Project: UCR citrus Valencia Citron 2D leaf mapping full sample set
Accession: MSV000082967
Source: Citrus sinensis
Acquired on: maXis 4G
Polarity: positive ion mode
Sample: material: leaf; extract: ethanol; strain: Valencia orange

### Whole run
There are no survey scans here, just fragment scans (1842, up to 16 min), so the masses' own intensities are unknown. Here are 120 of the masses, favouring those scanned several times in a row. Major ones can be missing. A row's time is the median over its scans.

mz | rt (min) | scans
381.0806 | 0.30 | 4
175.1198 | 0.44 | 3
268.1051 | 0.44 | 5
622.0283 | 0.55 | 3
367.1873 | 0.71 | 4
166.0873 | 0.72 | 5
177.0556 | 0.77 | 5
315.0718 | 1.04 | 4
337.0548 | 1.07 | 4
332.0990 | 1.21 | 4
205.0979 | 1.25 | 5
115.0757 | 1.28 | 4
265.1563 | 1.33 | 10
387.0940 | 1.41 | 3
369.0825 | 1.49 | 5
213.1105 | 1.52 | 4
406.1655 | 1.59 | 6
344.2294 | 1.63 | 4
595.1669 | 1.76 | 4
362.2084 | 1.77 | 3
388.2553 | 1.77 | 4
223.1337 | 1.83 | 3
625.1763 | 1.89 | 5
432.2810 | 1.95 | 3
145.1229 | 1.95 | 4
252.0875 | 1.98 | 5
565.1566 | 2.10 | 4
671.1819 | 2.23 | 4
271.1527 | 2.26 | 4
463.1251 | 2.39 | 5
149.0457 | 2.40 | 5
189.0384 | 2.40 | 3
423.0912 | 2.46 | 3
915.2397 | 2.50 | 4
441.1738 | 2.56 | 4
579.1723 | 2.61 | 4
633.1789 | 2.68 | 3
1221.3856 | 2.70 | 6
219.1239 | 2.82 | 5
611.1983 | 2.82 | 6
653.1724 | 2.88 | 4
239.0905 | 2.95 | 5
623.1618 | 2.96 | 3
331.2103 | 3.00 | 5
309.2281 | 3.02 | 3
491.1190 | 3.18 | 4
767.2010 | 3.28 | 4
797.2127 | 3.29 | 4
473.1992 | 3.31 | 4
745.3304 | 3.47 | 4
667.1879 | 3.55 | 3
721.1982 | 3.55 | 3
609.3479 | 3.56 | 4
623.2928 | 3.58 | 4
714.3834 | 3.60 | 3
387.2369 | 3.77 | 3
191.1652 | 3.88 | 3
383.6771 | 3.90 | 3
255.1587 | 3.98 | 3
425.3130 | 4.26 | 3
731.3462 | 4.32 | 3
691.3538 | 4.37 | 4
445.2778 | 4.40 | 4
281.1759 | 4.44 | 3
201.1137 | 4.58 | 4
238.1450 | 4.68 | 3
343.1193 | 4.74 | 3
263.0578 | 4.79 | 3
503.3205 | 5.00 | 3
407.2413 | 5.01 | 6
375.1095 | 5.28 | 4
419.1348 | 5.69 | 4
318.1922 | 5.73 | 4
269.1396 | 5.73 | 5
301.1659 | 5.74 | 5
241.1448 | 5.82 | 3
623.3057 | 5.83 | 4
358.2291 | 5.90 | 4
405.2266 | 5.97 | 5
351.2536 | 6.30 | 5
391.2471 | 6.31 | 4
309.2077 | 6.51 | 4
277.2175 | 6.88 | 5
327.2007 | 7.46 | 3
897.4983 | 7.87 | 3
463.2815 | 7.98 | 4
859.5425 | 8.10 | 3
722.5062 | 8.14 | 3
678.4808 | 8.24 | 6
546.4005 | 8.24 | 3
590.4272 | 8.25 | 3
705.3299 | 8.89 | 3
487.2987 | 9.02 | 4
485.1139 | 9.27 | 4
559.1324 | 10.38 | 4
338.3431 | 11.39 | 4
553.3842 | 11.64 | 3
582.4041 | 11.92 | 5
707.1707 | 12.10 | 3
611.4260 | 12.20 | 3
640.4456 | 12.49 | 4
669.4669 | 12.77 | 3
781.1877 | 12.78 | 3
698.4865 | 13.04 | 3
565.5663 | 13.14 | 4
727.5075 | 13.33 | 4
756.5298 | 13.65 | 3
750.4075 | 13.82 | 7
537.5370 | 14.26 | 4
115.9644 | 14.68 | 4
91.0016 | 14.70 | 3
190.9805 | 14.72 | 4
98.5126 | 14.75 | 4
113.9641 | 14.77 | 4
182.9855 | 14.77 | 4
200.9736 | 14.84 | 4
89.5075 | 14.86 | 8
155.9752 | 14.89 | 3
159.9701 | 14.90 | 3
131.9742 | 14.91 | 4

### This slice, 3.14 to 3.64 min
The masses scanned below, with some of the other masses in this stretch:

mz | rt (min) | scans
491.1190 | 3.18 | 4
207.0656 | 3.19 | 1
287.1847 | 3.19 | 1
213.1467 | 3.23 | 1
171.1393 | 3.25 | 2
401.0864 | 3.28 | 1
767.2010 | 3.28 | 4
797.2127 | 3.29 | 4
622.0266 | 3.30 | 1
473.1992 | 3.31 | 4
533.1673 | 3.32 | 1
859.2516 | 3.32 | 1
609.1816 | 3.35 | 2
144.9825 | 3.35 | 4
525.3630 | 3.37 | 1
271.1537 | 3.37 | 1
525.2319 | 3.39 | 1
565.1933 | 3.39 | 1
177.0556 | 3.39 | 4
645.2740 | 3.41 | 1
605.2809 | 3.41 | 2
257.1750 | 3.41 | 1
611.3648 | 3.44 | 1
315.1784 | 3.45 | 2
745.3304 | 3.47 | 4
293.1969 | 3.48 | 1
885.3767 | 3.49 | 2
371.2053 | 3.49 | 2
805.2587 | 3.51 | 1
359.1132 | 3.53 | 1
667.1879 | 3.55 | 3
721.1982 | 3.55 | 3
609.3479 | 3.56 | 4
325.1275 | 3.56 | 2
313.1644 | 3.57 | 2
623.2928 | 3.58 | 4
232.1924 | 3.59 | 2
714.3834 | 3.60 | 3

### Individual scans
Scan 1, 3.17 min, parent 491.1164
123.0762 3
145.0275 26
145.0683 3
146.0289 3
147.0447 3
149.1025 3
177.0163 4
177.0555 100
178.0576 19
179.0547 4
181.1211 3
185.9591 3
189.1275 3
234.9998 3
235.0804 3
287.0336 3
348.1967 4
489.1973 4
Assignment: Ion formula probably C23H23O12+. This scan alone may not settle the call. Estimated probability 0.72.
Peaks:
177.0555: C10H9O3+
179.0547: C6H11O6+

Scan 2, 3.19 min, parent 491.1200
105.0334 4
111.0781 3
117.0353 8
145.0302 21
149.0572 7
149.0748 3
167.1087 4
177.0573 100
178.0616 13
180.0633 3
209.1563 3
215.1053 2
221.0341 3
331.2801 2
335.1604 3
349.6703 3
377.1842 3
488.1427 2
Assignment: Ion formula probably C23H23O12+. This scan alone may not settle the call. Some main peaks are unassigned, so the spectrum may be mixed.

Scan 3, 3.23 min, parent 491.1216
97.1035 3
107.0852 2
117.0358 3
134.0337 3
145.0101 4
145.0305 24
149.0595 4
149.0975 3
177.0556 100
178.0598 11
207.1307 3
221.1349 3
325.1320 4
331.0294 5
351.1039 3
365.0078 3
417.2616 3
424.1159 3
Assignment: Ion formula probably C23H23O12+. This scan alone may not settle the call. Estimated probability 0.82.
Peaks:
149.0595: C9H9O2+
177.0556: C10H9O3+
331.0294: C12H11O11+ loss of C11H12O

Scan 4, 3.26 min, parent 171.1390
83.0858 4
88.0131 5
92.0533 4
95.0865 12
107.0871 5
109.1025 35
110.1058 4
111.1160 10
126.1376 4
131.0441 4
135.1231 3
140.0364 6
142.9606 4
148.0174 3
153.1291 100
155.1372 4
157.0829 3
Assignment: C10H19O2+; most likely C10H18O2 as [M+H]+. No structure assigned. This scan alone may not settle the call. Estimated probability 0.84.
Possible structures for C10H18O2 [M+H]+ (probability):
6% 4-methyl-6-(2-methylpropyl)oxan-2-one, CC(C)CC1CC(C)CC(=O)O1
6% delta-Decalactone, CCCCCC1CCCC(=O)O1
3% 6-butyl-4-methyloxan-2-one, CCCCC1CC(C)CC(=O)O1
85% something else
Peaks:
83.0858: C6H11+ loss of C4H8O2
95.0865: C7H11+ loss of C3H8O2
107.0871: C8H11+
109.1025: C8H13+ loss of C2H6O2
153.1291: C10H17O+ loss of H2O

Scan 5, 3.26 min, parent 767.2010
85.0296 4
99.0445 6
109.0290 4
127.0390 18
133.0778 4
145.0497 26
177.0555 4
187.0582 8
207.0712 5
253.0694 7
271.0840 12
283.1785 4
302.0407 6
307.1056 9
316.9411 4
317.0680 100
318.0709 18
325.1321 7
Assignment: C34H39O20+; most likely C34H38O20 as [M+H]+. No structure assigned. Estimated probability 0.83.
Possible structures for C34H38O20 [M+H]+ (probability):
11% COc1cc(-c2oc3cc(O)cc(O)c3c(=O)c2OC2OC(COC(=O)CC(C)(O)CC(=O)O)C(O)C(O)C2OC2OC(C)C(=O)C(O)C2O)ccc1O (in silico)
89% something else
Peaks:
85.0296: C4H5O2+
99.0445: C5H7O2+
127.0390: C6H7O3+
145.0497: C6H9O4+
271.0840: C12H15O7+
307.1056: C12H19O9+
317.0680: C16H13O7+

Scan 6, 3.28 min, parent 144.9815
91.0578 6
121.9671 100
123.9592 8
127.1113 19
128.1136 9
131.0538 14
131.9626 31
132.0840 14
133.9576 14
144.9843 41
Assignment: Likely inorganic or metal-containing ion. Estimated probability 0.80.

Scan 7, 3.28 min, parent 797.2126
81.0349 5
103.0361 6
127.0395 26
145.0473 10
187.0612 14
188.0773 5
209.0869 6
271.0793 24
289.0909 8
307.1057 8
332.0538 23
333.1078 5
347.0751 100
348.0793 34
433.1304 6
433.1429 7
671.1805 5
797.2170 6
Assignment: C35H41O21+; most likely C35H40O21 as [M+H]+. No structure assigned. Estimated probability 0.86.
Peaks:
81.0349: C5H5O+
127.0395: C6H7O3+
187.0612: C8H11O5+
289.0909: C12H17O8+
307.1057: C12H19O9+
332.0538: C16H12O8+•
347.0751: C17H15O8+
433.1304: C25H21O7+
433.1429: C29H21O4+
671.1805: C29H35O18+ loss of C6H6O3
797.2170: C35H41O21+ precursor

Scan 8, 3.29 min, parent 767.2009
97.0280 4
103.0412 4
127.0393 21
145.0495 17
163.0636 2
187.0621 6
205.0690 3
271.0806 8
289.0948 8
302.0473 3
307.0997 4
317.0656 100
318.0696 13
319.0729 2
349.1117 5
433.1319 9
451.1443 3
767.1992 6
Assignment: C34H39O20+; most likely C34H38O20 as [M+H]+. No structure assigned. Estimated probability 0.87.
Possible structures for C34H38O20 [M+H]+ (probability):
11% COc1cc(-c2oc3cc(O)cc(O)c3c(=O)c2OC2OC(COC(=O)CC(C)(O)CC(=O)O)C(O)C(O)C2OC2OC(C)C(=O)C(O)C2O)ccc1O (in silico)
89% something else
Peaks:
127.0393: C6H7O3+
145.0495: C6H9O4+
187.0621: C8H11O5+
271.0806: C12H15O7+
289.0948: C12H17O8+
317.0656: C16H13O7+
433.1319: C25H21O7+
767.1992: C34H39O20+ precursor

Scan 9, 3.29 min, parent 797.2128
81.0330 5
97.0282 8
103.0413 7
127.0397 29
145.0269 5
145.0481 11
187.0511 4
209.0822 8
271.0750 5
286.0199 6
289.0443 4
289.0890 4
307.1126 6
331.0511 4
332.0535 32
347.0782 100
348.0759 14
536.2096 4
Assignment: Ion formula probably C35H41O21+. Estimated probability 0.59.
Peaks:
81.0330: C5H5O+
97.0282: C5H5O2+
127.0397: C6H7O3+
209.0822: C11H13O4+
271.0750: C19H11O2+
307.1126: C23H15O+
331.0511: C9H15O13+
332.0535: C16H12O8+•
347.0782: C17H15O8+

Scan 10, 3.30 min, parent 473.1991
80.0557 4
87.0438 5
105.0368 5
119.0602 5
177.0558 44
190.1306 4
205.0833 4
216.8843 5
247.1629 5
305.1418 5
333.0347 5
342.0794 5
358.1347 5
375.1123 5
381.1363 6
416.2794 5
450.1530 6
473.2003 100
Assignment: Formula: undetermined. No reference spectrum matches.

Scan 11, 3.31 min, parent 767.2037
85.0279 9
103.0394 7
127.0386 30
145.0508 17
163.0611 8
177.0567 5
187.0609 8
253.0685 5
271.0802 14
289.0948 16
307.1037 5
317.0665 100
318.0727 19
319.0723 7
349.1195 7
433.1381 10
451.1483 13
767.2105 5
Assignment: C34H39O20+; most likely C34H38O20 as [M+H]+. No structure assigned. Estimated probability 0.85.
Possible structures for C34H38O20 [M+H]+ (probability):
11% COc1cc(-c2oc3cc(O)cc(O)c3c(=O)c2OC2OC(COC(=O)CC(C)(O)CC(=O)O)C(O)C(O)C2OC2OC(C)C(=O)C(O)C2O)ccc1O (in silico)
89% something else
Peaks:
85.0279: C4H5O2+
103.0394: C4H7O3+
127.0386: C6H7O3+
145.0508: C6H9O4+
163.0611: C6H11O5+
177.0567: C10H9O3+
187.0609: C8H11O5+
289.0948: C12H17O8+
307.1037: C12H19O9+
317.0665: C16H13O7+
433.1381: C18H25O12+
451.1483: C18H27O13+
767.2105: C34H39O20+ precursor

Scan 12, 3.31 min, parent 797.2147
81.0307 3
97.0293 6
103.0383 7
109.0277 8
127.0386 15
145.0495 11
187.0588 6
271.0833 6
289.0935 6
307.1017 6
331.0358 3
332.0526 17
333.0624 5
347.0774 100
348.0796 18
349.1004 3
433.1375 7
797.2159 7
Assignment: C35H41O21+; most likely C35H40O21 as [M+H]+. No structure assigned. Estimated probability 0.88.
Peaks:
97.0293: C5H5O2+
103.0383: C4H7O3+
109.0277: C6H5O2+
127.0386: C6H7O3+
145.0495: C6H9O4+
271.0833: C12H15O7+
289.0935: C12H17O8+
307.1017: C12H19O9+
332.0526: C16H12O8+•
333.0624: C16H13O8+
347.0774: C17H15O8+
433.1375: C18H25O12+
797.2159: C35H41O21+ precursor

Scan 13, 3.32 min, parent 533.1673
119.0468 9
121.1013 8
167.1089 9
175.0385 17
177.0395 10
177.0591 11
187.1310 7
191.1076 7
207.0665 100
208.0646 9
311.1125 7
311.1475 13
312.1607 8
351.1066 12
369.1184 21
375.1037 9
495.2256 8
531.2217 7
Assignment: Ion formula probably C26H29O12+. Estimated probability 0.59.
Peaks:
121.1013: C9H13+
175.0385: C10H7O3+
177.0395: C6H9O6+
191.1076: C12H15O2+
207.0665: C11H11O4+
311.1125: C15H19O7+
351.1066: C17H19O8+ loss of C9H10O4
369.1184: C17H21O9+ loss of C9H8O3

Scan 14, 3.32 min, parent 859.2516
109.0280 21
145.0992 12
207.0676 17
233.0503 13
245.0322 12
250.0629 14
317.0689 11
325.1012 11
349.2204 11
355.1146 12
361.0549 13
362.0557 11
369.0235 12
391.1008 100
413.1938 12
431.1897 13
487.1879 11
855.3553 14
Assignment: Ion formula probably C37H47O23+. Estimated probability 0.69.
Peaks:
109.0280: C6H5O2+
250.0629: C16H10O3+•
317.0689: C16H13O7+
355.1146: C27H15O+
361.0549: C17H13O9+
391.1008: C26H15O4+
413.1938: C31H25O+
431.1897: C27H27O5+

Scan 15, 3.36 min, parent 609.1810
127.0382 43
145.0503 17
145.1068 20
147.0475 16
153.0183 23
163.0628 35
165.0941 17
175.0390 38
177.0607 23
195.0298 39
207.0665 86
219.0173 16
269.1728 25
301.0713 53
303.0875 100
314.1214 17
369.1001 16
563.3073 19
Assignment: Ion formula probably C28H33O15+. Estimated probability 0.89.
Peaks:
145.0503: C6H9O4+
153.0183: C7H5O4+
175.0390: C10H7O3+
195.0298: C9H7O5+
207.0665: C11H11O4+
301.0713: C16H13O6+
303.0875: C16H15O6+
369.1001: C20H17O7+

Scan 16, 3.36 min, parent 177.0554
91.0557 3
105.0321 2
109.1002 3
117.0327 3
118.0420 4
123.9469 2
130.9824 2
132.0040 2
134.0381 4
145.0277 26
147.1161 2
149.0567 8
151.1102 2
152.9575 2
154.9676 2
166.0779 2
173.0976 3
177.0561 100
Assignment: C10H9O3+; most likely C10H8O3 as [M+H]+. No structure assigned.

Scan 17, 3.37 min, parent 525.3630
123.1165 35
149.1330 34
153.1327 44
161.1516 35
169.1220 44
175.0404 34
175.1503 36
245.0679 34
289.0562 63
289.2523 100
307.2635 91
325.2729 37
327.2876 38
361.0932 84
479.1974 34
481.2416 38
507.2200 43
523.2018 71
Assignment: Formula: undetermined. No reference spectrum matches.

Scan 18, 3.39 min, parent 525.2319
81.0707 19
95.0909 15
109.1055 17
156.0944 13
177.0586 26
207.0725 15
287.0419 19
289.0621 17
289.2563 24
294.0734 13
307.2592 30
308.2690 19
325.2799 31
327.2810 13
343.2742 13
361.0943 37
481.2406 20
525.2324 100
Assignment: Precursor loses CO2 to 481.2406. Formula: undetermined. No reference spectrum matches.

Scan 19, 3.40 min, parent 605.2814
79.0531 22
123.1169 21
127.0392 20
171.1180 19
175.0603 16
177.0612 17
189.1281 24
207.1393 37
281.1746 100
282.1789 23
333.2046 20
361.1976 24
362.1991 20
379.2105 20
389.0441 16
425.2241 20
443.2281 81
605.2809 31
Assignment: Precursor loses C6H10O5 to 443.2281, C12H20O10 to 281.1746. Formula: undetermined. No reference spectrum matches.

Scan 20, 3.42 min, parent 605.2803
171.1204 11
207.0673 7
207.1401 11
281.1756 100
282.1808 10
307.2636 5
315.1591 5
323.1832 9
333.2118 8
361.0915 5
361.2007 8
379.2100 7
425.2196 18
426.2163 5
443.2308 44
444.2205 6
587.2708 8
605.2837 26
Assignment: Precursor loses C6H10O5 to 443.2308, C6H12O6 to 425.2196, C12H20O10 to 281.1756. Formula: undetermined. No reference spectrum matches.

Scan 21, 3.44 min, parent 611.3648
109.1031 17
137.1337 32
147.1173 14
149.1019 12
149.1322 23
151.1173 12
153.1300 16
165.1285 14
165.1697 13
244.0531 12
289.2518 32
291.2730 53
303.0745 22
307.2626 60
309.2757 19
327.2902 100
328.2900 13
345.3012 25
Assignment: Formula: undetermined. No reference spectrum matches.

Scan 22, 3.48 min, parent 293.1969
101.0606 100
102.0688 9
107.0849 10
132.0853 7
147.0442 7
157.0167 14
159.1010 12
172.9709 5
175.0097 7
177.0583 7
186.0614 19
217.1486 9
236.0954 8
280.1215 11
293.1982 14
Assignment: Candidate ion formulas, none certain: C14H29O6+ 0.32. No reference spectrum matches.

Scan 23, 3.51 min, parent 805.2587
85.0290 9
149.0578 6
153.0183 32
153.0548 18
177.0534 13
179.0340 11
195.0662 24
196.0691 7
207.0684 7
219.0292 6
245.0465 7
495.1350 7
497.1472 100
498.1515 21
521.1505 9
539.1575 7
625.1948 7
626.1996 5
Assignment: Ion formula probably C38H45O19+. Estimated probability 0.51.
Peaks:
85.0290: C4H5O2+
153.0183: C7H5O4+
153.0548: C8H9O3+
179.0340: C9H7O4+
195.0662: C10H11O4+
219.0292: C11H7O5+
245.0465: C13H9O5+
495.1350: C19H27O15+
497.1472: C26H25O10+
521.1505: C21H29O15+
539.1575: C28H27O11+
625.1948: C32H33O13+ loss of C6H12O6

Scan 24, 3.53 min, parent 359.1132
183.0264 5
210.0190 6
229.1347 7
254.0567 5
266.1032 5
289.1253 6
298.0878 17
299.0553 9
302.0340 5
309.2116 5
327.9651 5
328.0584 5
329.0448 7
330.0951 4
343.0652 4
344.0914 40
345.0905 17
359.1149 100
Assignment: C19H19O7+; most likely C19H18O7 as [M+H]+. No structure assigned.

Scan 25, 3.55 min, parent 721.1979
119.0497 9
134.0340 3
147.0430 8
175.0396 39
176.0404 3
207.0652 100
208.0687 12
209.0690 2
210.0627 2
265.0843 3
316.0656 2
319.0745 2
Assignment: Ion formula probably C33H37O18+. Estimated probability 0.67.
Peaks:
119.0497: C8H7O+
175.0396: C10H7O3+
207.0652: C11H11O4+

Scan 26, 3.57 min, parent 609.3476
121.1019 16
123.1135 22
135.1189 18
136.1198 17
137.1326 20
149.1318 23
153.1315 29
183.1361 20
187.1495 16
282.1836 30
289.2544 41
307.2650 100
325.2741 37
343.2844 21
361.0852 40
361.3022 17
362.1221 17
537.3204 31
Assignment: Formula: undetermined. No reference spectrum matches.

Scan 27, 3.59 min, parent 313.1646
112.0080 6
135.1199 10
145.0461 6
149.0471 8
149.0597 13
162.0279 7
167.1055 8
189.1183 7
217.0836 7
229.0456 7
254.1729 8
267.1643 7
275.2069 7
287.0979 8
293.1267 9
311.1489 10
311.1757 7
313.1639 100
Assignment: Precursor loses C6H10O4 to 167.1055. Formula: undetermined. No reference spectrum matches.

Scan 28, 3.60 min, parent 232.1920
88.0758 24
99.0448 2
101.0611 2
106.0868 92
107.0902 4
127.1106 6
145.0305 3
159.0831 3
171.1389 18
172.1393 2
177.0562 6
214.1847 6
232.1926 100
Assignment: C12H26NO3+; most likely C12H25NO3 as [M+H]+. No structure assigned. This scan alone may not settle the call. Estimated probability 0.90.
Possible structures for C12H25NO3 [M+H]+ (probability):
37% N,N-bis(2-hydroxyethyl)octanamide, CCCCCCCC(=O)N(CCO)CCO
63% something else
Peaks:
88.0758: C4H10NO+ loss of C8H16O2
106.0868: C4H12NO2+ loss of C8H14O
171.1389: C10H19O2+ loss of C2H7NO
232.1926: C12H26NO3+ precursor

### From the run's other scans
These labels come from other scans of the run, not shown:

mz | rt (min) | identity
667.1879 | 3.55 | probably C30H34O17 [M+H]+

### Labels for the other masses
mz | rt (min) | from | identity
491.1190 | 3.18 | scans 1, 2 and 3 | tentatively C23H23O12+
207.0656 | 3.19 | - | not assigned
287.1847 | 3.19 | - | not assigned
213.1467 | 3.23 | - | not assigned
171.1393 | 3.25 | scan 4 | probably C10H18O2 [M+H]+
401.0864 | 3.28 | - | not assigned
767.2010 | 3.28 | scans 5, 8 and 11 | probably C34H38O20 [M+H]+
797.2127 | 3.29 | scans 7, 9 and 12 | probably C35H40O21 [M+H]+
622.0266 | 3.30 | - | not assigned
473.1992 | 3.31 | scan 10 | not assigned
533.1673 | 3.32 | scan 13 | tentatively C26H29O12+
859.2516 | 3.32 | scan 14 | tentatively C37H47O23+
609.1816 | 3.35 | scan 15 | tentatively C28H33O15+
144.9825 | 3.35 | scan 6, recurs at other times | probably an inorganic or metal-containing ion (perhaps background, or a peak's tail)
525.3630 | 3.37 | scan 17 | not assigned
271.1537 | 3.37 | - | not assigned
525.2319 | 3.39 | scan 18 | not assigned
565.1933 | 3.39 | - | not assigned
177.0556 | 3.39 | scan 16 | probably C10H8O3 [M+H]+
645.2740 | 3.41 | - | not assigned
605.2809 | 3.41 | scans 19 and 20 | not assigned
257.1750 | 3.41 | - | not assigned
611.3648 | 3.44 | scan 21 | not assigned
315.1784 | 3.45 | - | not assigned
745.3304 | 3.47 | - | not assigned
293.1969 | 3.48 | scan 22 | not assigned
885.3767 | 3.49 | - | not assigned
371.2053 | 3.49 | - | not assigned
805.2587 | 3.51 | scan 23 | tentatively C38H45O19+
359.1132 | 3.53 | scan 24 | probably C19H18O7 [M+H]+
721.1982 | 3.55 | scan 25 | tentatively C33H37O18+
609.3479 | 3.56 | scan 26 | not assigned
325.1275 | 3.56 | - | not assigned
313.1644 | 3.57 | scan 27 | not assigned
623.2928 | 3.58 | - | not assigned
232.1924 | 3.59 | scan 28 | probably C12H25NO3 [M+H]+
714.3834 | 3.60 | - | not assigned